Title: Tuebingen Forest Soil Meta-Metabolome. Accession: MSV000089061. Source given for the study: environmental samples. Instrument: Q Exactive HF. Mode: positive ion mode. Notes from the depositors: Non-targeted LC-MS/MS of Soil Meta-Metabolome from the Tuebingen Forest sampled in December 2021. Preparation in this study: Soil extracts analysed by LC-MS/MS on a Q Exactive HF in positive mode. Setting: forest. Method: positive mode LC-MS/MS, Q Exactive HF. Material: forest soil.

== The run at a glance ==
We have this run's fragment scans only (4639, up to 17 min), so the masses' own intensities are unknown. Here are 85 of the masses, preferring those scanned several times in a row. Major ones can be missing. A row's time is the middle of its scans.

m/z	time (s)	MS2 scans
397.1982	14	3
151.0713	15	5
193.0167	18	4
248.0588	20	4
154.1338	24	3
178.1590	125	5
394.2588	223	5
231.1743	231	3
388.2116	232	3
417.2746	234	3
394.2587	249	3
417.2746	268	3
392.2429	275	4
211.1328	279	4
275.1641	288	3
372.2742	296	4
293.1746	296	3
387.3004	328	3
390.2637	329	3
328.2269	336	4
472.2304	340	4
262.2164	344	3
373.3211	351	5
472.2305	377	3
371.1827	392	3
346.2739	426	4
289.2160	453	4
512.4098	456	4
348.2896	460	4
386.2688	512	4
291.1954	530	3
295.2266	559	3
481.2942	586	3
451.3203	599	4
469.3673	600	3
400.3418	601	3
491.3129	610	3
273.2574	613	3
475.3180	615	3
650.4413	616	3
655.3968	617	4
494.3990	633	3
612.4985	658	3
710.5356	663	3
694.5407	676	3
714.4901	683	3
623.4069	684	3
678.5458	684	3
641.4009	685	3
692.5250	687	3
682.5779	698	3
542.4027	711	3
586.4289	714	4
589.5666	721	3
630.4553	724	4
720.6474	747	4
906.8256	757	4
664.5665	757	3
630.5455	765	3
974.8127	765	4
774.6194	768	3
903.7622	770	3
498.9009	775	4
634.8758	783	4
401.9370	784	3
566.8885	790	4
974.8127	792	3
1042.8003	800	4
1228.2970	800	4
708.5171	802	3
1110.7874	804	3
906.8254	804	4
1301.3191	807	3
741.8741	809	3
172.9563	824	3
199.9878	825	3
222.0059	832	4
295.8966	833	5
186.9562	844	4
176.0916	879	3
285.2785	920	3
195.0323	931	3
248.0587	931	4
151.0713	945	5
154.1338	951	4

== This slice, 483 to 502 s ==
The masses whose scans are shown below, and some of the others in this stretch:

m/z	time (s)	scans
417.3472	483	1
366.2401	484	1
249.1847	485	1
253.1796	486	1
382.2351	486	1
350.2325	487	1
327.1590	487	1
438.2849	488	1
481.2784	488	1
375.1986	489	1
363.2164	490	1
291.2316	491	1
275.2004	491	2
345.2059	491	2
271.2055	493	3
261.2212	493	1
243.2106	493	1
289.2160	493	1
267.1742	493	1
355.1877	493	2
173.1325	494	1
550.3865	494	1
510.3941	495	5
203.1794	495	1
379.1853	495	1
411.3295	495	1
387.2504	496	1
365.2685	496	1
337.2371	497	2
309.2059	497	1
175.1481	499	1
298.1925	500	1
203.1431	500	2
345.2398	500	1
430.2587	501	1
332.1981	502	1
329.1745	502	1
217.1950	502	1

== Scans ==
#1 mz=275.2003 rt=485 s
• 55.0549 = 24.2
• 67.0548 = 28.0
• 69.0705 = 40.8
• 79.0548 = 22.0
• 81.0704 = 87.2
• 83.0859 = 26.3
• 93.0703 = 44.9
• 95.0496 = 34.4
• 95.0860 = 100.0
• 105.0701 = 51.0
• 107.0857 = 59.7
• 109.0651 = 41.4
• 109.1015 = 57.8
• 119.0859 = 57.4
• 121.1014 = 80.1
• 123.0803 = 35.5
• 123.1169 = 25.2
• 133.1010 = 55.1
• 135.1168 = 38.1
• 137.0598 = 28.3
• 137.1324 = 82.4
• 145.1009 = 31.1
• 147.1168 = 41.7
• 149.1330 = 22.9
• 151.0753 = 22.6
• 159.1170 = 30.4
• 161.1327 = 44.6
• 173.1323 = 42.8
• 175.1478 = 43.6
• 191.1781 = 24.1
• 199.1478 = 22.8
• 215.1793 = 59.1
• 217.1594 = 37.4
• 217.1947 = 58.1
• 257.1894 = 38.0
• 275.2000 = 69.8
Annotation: The ion is C18H27O2+. Confidence 1.00.
Fragment ions: 55.0549 C4H7+; 67.0548 C5H7+; 69.0705 C5H9+; 79.0548 C6H7+; 81.0704 C6H9+; 83.0859 C6H11+; 93.0703 C7H9+; 95.0496 C6H7O+; 95.0860 C7H11+; 105.0701 C8H9+; 107.0857 C8H11+; 109.0651 C7H9O+; 109.1015 C8H13+; 119.0859 C9H11+; 123.0803 C8H11O+; 137.0598 C8H9O2+; 137.1324 C10H17+; 149.1330 C11H17+; 151.0753 C9H11O2+; 161.1327 C12H17+; 175.1478 C13H19+; 199.1478 C15H19+ (loss of C3H8O2); 215.1793 C16H23+ (loss of C2H4O2); 217.1594 C15H21O+ (loss of C3H6O); 217.1947 C16H25+ (loss of C2H2O2); 275.2000 C18H27O2+ (precursor)

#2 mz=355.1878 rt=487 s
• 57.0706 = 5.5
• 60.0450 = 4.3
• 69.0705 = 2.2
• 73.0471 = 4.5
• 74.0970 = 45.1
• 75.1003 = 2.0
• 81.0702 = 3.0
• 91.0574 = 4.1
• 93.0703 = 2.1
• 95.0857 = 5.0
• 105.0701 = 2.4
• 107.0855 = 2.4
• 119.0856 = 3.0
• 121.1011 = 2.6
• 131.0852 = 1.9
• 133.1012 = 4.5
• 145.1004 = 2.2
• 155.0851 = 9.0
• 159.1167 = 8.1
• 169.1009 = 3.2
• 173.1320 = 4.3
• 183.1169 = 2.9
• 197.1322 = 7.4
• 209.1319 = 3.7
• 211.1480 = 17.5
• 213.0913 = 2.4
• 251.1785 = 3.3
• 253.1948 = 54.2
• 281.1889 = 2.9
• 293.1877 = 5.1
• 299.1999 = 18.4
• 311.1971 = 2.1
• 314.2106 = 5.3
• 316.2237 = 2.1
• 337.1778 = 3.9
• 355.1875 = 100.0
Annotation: Ion C20H28NaO4+, likely [M+Na]+ of C20H28O4; structure open. Confidence 0.91.
Fragment ions: 57.0706 C4H9+; 69.0705 C5H9+; 81.0702 C6H9+; 95.0857 C7H11+; 105.0701 C8H9+; 107.0855 C8H11+; 119.0856 C9H11+; 155.0851 C12H11+; 169.1009 C13H13+; 183.1169 C14H15+; 197.1322 C15H17+; 209.1319 C16H17+; 211.1480 C16H19+; 213.0913 C14H13O2+; 253.1948 C19H25+; 281.1889 C18H26NaO+ (loss of C2H2O3); 293.1877 C19H26NaO+ (loss of CH2O3); 337.1778 C20H26NaO3+ (loss of H2O); 355.1875 C20H28NaO4+ (precursor)

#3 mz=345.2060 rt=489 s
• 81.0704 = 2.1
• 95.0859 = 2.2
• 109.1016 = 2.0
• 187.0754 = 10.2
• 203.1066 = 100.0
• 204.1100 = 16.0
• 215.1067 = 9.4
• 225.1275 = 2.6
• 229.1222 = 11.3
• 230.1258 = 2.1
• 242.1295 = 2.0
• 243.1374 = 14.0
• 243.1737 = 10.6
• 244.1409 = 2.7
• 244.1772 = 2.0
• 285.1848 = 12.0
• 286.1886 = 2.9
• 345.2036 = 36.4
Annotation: Ion C21H29O4+, likely [M+H]+ of C21H28O4; structure open. Confidence 0.96. Class: Prenol lipids.
Fragment ions: 187.0754 C12H11O2+; 203.1066 C13H15O2+; 215.1067 C14H15O2+; 229.1222 C15H17O2+; 243.1374 C16H19O2+; 285.1848 C19H25O2+ (loss of C2H4O2); 345.2036 C21H29O4+ (precursor)

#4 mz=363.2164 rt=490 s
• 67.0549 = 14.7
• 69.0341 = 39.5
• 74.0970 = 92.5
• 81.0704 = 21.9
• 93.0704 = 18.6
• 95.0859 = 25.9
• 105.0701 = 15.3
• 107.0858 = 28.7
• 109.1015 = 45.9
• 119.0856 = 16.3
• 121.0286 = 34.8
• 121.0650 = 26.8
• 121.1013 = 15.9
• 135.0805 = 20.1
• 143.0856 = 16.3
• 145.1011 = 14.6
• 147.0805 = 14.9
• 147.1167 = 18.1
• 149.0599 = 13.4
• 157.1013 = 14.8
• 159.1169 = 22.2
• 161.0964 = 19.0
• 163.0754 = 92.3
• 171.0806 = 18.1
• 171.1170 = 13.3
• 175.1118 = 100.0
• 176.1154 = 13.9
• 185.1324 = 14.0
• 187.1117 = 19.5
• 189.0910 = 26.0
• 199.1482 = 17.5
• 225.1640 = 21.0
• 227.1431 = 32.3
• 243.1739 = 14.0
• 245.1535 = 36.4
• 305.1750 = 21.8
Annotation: Ion C21H31O5+, likely [M+H]+ of C21H30O5; structure open. Confidence 0.98.
Fragment ions: 67.0549 C5H7+; 69.0341 C4H5O+; 81.0704 C6H9+; 93.0704 C7H9+; 95.0859 C7H11+; 105.0701 C8H9+; 107.0858 C8H11+; 109.1015 C8H13+; 119.0856 C9H11+; 121.0286 C7H5O2+; 121.0650 C8H9O+; 135.0805 C9H11O+; 143.0856 C11H11+; 147.0805 C10H11O+; 149.0599 C9H9O2+; 157.1013 C12H13+; 161.0964 C11H13O+; 163.0754 C10H11O2+; 171.0806 C12H11O+; 171.1170 C13H15+; 175.1118 C12H15O+; 185.1324 C14H17+; 187.1117 C13H15O+; 189.0910 C12H13O2+; 199.1482 C15H19+; 225.1640 C17H21+; 227.1431 C16H19O+; 243.1739 C17H23O+; 245.1535 C16H21O2+; 305.1750 C18H25O4+ (loss of C3H6O)

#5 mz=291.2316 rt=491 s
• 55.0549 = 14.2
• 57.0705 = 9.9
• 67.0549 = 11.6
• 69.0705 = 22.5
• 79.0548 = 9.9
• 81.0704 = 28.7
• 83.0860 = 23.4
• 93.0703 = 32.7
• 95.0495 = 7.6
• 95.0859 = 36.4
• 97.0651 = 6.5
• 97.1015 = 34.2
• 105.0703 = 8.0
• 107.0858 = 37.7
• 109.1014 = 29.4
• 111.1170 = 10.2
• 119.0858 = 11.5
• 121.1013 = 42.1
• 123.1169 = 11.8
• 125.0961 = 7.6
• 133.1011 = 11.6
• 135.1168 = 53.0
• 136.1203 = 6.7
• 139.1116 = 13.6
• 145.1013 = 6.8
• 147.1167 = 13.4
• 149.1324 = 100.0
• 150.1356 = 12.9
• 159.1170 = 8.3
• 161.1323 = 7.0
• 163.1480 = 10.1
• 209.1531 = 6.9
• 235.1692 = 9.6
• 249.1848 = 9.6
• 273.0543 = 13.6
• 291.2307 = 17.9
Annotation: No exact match. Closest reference: FA 18:3;O ([M+H-H2O]+ 277.2162), shifted by +14.0157 (+CH2). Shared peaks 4, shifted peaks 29. That gives C19H31O2+. Suggests one more CH2 (methylated form or homolog). Treat the relationship as a lead only.
Fragment ions: 55.0549 C4H7+; 57.0705 C4H9+; 67.0549 C5H7+; 69.0705 C5H9+; 79.0548 C6H7+; 81.0704 C6H9+; 83.0860 C6H11+; 93.0703 C7H9+; 95.0495 C6H7O+; 95.0859 C7H11+; 97.0651 C6H9O+; 97.1015 C7H13+; 105.0703 C8H9+; 107.0858 C8H11+; 109.1014 C8H13+; 111.1170 C8H15+; 119.0858 C9H11+; 125.0961 C8H13O+; 149.1324 C11H17+; 161.1323 C12H17+; 163.1480 C12H19+; 235.1692 C15H23O2+ (loss of C4H8); 249.1848 C16H25O2+ (loss of C3H6); 291.2307 C19H31O2+ (precursor)

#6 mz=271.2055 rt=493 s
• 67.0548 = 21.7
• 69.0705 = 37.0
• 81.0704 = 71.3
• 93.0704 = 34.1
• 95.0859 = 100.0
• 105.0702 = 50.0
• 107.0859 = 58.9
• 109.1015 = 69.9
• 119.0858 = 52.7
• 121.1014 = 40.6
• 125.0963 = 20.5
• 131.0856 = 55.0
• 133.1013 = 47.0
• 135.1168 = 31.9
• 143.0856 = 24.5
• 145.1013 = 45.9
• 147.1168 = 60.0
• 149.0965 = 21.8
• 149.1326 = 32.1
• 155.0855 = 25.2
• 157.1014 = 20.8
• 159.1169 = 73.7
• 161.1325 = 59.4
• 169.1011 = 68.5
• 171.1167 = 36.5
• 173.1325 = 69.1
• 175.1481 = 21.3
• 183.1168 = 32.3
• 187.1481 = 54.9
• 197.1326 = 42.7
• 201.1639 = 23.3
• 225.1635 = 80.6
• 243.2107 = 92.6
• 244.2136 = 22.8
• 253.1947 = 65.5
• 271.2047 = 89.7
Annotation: The ion is C19H27O+. Confidence 1.00. Class: Steroids and steroid derivatives.
Fragment ions: 67.0548 C5H7+; 69.0705 C5H9+; 81.0704 C6H9+; 93.0704 C7H9+; 95.0859 C7H11+; 105.0702 C8H9+; 107.0859 C8H11+; 109.1015 C8H13+; 119.0858 C9H11+; 125.0963 C8H13O+; 143.0856 C11H11+; 149.0965 C10H13O+; 149.1326 C11H17+; 155.0855 C12H11+; 157.1014 C12H13+; 161.1325 C12H17+; 169.1011 C13H13+; 171.1167 C13H15+; 175.1481 C13H19+ (loss of C6H8O); 183.1168 C14H15+ (loss of C5H12O); 187.1481 C14H19+ (loss of C5H8O); 197.1326 C15H17+ (loss of C4H10O); 201.1639 C15H21+ (loss of C4H6O); 225.1635 C17H21+ (loss of C2H6O); 243.2107 C18H27+ (loss of CO); 253.1947 C19H25+ (loss of H2O); 271.2047 C19H27O+ (precursor)

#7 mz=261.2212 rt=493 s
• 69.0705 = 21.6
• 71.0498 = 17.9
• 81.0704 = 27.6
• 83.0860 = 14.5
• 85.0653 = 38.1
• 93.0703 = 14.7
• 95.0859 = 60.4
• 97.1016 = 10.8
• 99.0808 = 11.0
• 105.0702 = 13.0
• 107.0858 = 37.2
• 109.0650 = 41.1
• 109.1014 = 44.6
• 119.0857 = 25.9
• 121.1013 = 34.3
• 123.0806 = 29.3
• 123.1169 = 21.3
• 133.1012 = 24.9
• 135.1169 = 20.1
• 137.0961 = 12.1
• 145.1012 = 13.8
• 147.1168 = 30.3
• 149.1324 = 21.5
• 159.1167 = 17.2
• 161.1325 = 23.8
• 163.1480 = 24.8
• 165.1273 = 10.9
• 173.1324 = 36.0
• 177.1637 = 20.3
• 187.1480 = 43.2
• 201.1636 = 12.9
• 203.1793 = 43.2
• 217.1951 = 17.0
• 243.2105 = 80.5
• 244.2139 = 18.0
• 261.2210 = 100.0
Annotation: The ion is C18H29O+. Confidence 1.00.
Fragment ions: 69.0705 C5H9+; 71.0498 C4H7O+; 81.0704 C6H9+; 83.0860 C6H11+; 85.0653 C5H9O+; 93.0703 C7H9+; 95.0859 C7H11+; 97.1016 C7H13+; 99.0808 C6H11O+; 105.0702 C8H9+; 107.0858 C8H11+; 109.0650 C7H9O+; 109.1014 C8H13+; 119.0857 C9H11+; 123.0806 C8H11O+; 137.0961 C9H13O+; 149.1324 C11H17+; 161.1325 C12H17+; 163.1480 C12H19+ (loss of C6H10O); 165.1273 C11H17O+ (loss of C7H12); 177.1637 C13H21+ (loss of C5H8O); 187.1480 C14H19+ (loss of C4H10O); 201.1636 C15H21+ (loss of C3H8O); 203.1793 C15H23+ (loss of C3H6O); 217.1951 C16H25+ (loss of C2H4O); 243.2105 C18H27+ (loss of H2O); 261.2210 C18H29O+ (precursor)

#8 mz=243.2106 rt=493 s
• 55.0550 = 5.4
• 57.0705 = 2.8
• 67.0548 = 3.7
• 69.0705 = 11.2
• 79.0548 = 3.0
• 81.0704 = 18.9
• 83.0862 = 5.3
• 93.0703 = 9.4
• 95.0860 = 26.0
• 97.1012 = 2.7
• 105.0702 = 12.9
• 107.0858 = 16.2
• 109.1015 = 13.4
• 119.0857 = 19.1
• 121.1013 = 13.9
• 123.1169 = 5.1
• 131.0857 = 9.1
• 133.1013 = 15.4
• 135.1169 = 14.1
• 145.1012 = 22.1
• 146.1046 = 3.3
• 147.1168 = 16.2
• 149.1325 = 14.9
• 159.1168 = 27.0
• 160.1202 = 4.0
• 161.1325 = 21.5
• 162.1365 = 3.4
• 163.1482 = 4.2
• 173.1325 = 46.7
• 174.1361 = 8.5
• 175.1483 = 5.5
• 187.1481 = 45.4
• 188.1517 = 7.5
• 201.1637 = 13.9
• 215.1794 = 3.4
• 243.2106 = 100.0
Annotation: The ion is C18H27+. Confidence 1.00.
Fragment ions: 55.0550 C4H7+; 57.0705 C4H9+; 67.0548 C5H7+; 69.0705 C5H9+; 79.0548 C6H7+; 81.0704 C6H9+; 83.0862 C6H11+; 93.0703 C7H9+; 95.0860 C7H11+; 97.1012 C7H13+; 105.0702 C8H9+; 107.0858 C8H11+; 109.1015 C8H13+; 119.0857 C9H11+; 149.1325 C11H17+ (loss of C7H10); 161.1325 C12H17+ (loss of C6H10); 163.1482 C12H19+ (loss of C6H8); 175.1483 C13H19+ (loss of C5H8); 187.1481 C14H19+ (loss of C4H8); 201.1637 C15H21+ (loss of C3H6); 215.1794 C16H23+ (loss of C2H4); 243.2106 C18H27+ (precursor)

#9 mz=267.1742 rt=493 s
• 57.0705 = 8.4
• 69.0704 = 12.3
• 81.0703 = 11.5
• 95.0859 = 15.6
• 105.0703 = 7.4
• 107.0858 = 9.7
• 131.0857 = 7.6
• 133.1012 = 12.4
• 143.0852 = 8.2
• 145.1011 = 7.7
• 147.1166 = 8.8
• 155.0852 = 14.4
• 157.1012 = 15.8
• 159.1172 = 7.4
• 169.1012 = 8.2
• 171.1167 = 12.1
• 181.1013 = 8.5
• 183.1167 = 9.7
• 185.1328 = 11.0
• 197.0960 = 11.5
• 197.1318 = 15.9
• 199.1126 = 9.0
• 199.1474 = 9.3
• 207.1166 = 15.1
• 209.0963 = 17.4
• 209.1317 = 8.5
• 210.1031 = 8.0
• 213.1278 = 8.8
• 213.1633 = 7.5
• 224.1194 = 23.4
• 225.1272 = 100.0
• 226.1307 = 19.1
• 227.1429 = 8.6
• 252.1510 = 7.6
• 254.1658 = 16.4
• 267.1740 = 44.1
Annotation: The ion is C19H23O+. Confidence 1.00.
Fragment ions: 57.0705 C4H9+; 69.0704 C5H9+; 81.0703 C6H9+; 95.0859 C7H11+; 105.0703 C8H9+; 107.0858 C8H11+; 143.0852 C11H11+; 155.0852 C12H11+; 157.1012 C12H13+; 169.1012 C13H13+ (loss of C6H10O); 171.1167 C13H15+ (loss of C6H8O); 181.1013 C14H13+ (loss of C5H10O); 183.1167 C14H15+ (loss of C5H8O); 185.1328 C14H17+ (loss of C5H6O); 197.0960 C14H13O+ (loss of C5H10); 197.1318 C15H17+ (loss of C4H6O); 199.1126 C14H15O+ (loss of C5H8); 207.1166 C16H15+ (loss of C3H8O); 209.0963 C15H13O+ (loss of C4H10); 213.1278 C15H17O+ (loss of C4H6); 213.1633 C16H21+ (loss of C3H2O); 224.1194 C16H16O+•; 225.1272 C16H17O+ (loss of C3H6); 227.1429 C16H19O+ (loss of C3H4); 267.1740 C19H23O+ (precursor)

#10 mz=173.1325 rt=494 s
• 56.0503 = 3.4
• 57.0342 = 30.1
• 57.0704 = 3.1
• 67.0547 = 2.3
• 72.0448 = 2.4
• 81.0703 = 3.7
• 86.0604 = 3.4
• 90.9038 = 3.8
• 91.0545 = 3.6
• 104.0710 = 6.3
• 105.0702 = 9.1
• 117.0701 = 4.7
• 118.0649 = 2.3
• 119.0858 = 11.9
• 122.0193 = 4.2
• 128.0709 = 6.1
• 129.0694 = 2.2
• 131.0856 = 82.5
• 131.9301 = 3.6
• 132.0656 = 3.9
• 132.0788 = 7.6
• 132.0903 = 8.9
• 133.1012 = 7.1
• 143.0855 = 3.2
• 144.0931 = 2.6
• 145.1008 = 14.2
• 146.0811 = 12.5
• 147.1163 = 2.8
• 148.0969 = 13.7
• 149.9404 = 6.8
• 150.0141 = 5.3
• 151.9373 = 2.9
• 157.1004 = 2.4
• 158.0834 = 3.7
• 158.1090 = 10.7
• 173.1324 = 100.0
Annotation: The ion is C13H17+. Confidence 0.97.
Fragment ions: 81.0703 C6H9+ (loss of C7H8); 91.0545 C7H7+ (loss of C6H10); 105.0702 C8H9+ (loss of C5H8); 117.0701 C9H9+ (loss of C4H8); 119.0858 C9H11+ (loss of C4H6); 158.1090 C12H14+•

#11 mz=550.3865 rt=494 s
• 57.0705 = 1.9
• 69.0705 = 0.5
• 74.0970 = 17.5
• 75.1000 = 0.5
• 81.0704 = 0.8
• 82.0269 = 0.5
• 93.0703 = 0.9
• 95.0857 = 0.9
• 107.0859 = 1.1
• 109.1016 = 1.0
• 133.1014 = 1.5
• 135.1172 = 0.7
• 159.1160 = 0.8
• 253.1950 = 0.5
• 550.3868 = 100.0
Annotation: The ion is C33H53NNaO4+. Another ion of the same compound would help confirm this. Confidence 0.91.
Fragment ions: 57.0705 C4H9+; 74.0970 C4H12N+; 81.0704 C6H9+; 93.0703 C7H9+; 95.0857 C7H11+; 107.0859 C8H11+; 109.1016 C8H13+; 550.3868 C33H53NNaO4+ (precursor)

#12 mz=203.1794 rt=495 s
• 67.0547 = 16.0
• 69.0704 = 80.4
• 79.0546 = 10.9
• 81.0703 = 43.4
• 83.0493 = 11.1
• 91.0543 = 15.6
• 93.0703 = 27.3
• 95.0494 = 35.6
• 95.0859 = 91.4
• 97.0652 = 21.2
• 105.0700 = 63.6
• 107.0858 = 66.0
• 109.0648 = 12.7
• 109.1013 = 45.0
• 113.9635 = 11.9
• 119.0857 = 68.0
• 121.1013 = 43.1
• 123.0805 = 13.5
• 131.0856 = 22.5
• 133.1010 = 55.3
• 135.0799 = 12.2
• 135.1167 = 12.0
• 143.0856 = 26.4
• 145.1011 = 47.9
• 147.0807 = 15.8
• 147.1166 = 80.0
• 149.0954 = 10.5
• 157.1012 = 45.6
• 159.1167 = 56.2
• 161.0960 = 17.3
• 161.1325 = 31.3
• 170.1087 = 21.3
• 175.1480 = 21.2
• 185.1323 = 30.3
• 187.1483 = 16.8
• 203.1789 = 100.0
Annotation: The ion is C15H23+. Confidence 1.00.
Fragment ions: 67.0547 C5H7+; 69.0704 C5H9+; 79.0546 C6H7+; 81.0703 C6H9+; 91.0543 C7H7+; 93.0703 C7H9+; 95.0859 C7H11+; 105.0700 C8H9+ (loss of C7H14); 107.0858 C8H11+ (loss of C7H12); 109.1013 C8H13+ (loss of C7H10); 119.0857 C9H11+ (loss of C6H12); 161.1325 C12H17+ (loss of C3H6); 175.1480 C13H19+ (loss of C2H4); 187.1483 C14H19+ (loss of CH4); 203.1789 C15H23+ (precursor)

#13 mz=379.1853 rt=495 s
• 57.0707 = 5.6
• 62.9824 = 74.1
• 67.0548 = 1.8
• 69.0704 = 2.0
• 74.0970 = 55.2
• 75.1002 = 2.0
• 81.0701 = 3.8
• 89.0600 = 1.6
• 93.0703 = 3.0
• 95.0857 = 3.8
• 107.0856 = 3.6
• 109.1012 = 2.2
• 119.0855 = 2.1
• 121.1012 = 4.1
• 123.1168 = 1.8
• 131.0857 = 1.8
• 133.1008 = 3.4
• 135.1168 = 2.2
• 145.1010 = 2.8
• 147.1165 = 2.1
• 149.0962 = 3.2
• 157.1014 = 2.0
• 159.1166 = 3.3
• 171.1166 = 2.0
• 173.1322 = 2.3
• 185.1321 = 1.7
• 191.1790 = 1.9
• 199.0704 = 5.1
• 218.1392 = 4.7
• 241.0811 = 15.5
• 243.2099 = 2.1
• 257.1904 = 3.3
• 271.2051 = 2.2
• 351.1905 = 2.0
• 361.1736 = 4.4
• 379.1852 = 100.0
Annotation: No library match. No formula scored well. Low-mass fragments fit 95.0857 C7H11+, 81.0701 C6H9+, 74.0970 C4H12N+.

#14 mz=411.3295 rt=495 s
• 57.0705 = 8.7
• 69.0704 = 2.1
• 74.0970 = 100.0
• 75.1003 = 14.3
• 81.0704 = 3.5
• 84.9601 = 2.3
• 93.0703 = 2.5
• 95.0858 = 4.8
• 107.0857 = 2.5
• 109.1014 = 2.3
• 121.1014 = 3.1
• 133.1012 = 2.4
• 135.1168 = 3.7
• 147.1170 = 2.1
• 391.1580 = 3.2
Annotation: Tentative composition C24H44NO4+. The selected precursor is its M+1 isotope peak. Confidence 0.89.

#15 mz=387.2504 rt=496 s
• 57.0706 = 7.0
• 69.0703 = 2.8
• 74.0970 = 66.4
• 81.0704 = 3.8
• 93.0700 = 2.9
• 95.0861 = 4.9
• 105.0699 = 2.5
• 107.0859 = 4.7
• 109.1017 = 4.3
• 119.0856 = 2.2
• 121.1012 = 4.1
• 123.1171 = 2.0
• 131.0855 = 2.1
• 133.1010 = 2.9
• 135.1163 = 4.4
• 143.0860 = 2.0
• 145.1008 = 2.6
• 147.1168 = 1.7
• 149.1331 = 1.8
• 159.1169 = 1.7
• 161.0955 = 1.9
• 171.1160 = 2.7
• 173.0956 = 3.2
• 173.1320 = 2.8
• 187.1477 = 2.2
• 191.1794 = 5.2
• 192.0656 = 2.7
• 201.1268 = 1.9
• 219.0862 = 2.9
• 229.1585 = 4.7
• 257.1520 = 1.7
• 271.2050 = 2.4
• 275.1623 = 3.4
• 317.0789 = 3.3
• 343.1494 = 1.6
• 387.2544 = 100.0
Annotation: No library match. No formula scored well. Low-mass fragments fit 109.1017 C8H13+, 107.0859 C8H11+, 95.0861 C7H11+, 81.0704 C6H9+, 74.0970 C4H12N+.

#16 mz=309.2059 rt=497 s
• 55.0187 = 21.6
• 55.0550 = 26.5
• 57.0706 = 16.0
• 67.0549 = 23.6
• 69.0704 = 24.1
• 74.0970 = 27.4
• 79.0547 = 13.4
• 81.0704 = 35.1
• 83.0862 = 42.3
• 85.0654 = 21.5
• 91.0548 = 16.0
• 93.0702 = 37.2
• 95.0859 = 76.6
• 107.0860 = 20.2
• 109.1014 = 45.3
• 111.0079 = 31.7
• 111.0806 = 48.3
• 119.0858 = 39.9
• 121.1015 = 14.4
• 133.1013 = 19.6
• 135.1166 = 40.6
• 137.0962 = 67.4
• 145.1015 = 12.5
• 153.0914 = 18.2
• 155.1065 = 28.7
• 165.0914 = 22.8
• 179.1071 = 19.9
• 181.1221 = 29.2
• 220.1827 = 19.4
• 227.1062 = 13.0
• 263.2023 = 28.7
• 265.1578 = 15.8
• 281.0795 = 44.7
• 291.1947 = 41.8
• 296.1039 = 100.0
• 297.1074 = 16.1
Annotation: The ion is C18H29O4+. Confidence 1.00.
Fragment ions: 55.0187 C3H3O+; 55.0550 C4H7+; 57.0706 C4H9+; 67.0549 C5H7+; 69.0704 C5H9+; 79.0547 C6H7+; 81.0704 C6H9+; 83.0862 C6H11+; 85.0654 C5H9O+; 91.0548 C7H7+; 93.0702 C7H9+; 95.0859 C7H11+; 107.0860 C8H11+; 109.1014 C8H13+; 111.0079 C5H3O3+; 111.0806 C7H11O+; 119.0858 C9H11+; 137.0962 C9H13O+; 153.0914 C9H13O2+; 155.1065 C9H15O2+; 165.0914 C10H13O2+; 179.1071 C11H15O2+; 181.1221 C11H17O2+; 220.1827 C15H24O+•

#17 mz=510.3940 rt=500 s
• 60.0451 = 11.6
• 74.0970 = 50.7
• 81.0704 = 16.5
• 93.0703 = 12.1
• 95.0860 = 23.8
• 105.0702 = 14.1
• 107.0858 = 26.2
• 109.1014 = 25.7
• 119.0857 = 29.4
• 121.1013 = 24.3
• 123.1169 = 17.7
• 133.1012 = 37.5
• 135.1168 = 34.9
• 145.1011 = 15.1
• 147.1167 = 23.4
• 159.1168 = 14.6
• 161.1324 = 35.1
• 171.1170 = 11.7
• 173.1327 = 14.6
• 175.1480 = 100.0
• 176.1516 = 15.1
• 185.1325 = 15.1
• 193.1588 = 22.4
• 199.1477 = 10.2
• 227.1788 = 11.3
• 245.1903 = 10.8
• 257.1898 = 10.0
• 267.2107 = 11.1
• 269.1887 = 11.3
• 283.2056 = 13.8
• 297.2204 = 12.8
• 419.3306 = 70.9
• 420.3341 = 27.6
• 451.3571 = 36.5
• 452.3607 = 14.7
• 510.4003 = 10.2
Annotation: Tentative composition C33H52NO3+. Another ion of the same compound would help confirm this. Confidence 0.89.
Fragment ions: 60.0451 C2H6NO+; 74.0970 C4H12N+; 81.0704 C6H9+; 93.0703 C7H9+; 95.0860 C7H11+; 105.0702 C8H9+; 107.0858 C8H11+; 109.1014 C8H13+; 119.0857 C9H11+; 161.1324 C12H17+; 171.1170 C13H15+; 175.1480 C13H19+; 185.1325 C14H17+; 193.1588 C13H21O+; 199.1477 C15H19+; 227.1788 C17H23+; 245.1903 C17H25O+; 257.1898 C18H25O+; 267.2107 C20H27+; 283.2056 C20H27O+; 419.3306 C30H43O+ (loss of C3H9NO2); 451.3571 C31H47O2+ (loss of C2H5NO); 510.4003 C33H52NO3+ (precursor)

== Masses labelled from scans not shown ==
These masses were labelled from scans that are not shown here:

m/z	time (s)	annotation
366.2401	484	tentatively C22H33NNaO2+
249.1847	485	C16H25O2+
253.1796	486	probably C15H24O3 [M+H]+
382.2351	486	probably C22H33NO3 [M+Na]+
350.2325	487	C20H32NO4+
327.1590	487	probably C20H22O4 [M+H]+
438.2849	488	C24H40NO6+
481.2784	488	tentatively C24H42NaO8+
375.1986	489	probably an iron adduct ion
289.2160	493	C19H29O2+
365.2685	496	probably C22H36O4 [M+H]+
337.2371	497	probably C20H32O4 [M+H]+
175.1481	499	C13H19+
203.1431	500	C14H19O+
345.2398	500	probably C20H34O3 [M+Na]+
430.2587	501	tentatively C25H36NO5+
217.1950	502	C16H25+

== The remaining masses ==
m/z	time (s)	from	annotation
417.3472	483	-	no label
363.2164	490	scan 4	probably C21H30O5 [M+H]+
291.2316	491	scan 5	C19H31O2+
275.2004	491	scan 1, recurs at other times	C18H27O2+ (perhaps background, or a peak's tail)
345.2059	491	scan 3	probably C21H28O4 [M+H]+
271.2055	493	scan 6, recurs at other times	C19H27O+ (perhaps background, or a peak's tail)
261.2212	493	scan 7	C18H29O+
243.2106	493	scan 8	C18H27+
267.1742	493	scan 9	C19H23O+
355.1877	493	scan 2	probably C20H28O4 [M+Na]+
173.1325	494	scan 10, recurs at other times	C13H17+ (perhaps background, or a peak's tail)
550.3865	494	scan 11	probably C33H53NNaO4+
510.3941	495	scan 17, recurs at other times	tentatively C33H52NO3+ (perhaps background, or a peak's tail)
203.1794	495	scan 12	C15H23+
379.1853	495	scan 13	no label
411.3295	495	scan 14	perhaps an isotope peak of C24H44NO4+
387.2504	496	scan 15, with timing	probably [M+Na]+ of the molecule that gives 365.2685 (C22H36O4)
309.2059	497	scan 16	C18H29O4+
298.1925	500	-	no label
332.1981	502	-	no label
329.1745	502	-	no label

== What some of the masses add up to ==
- At 496 s, 2 masses probably come from one molecule, C22H36O4: 365.2685 [M+H]+ and 387.2504 [M+Na]+.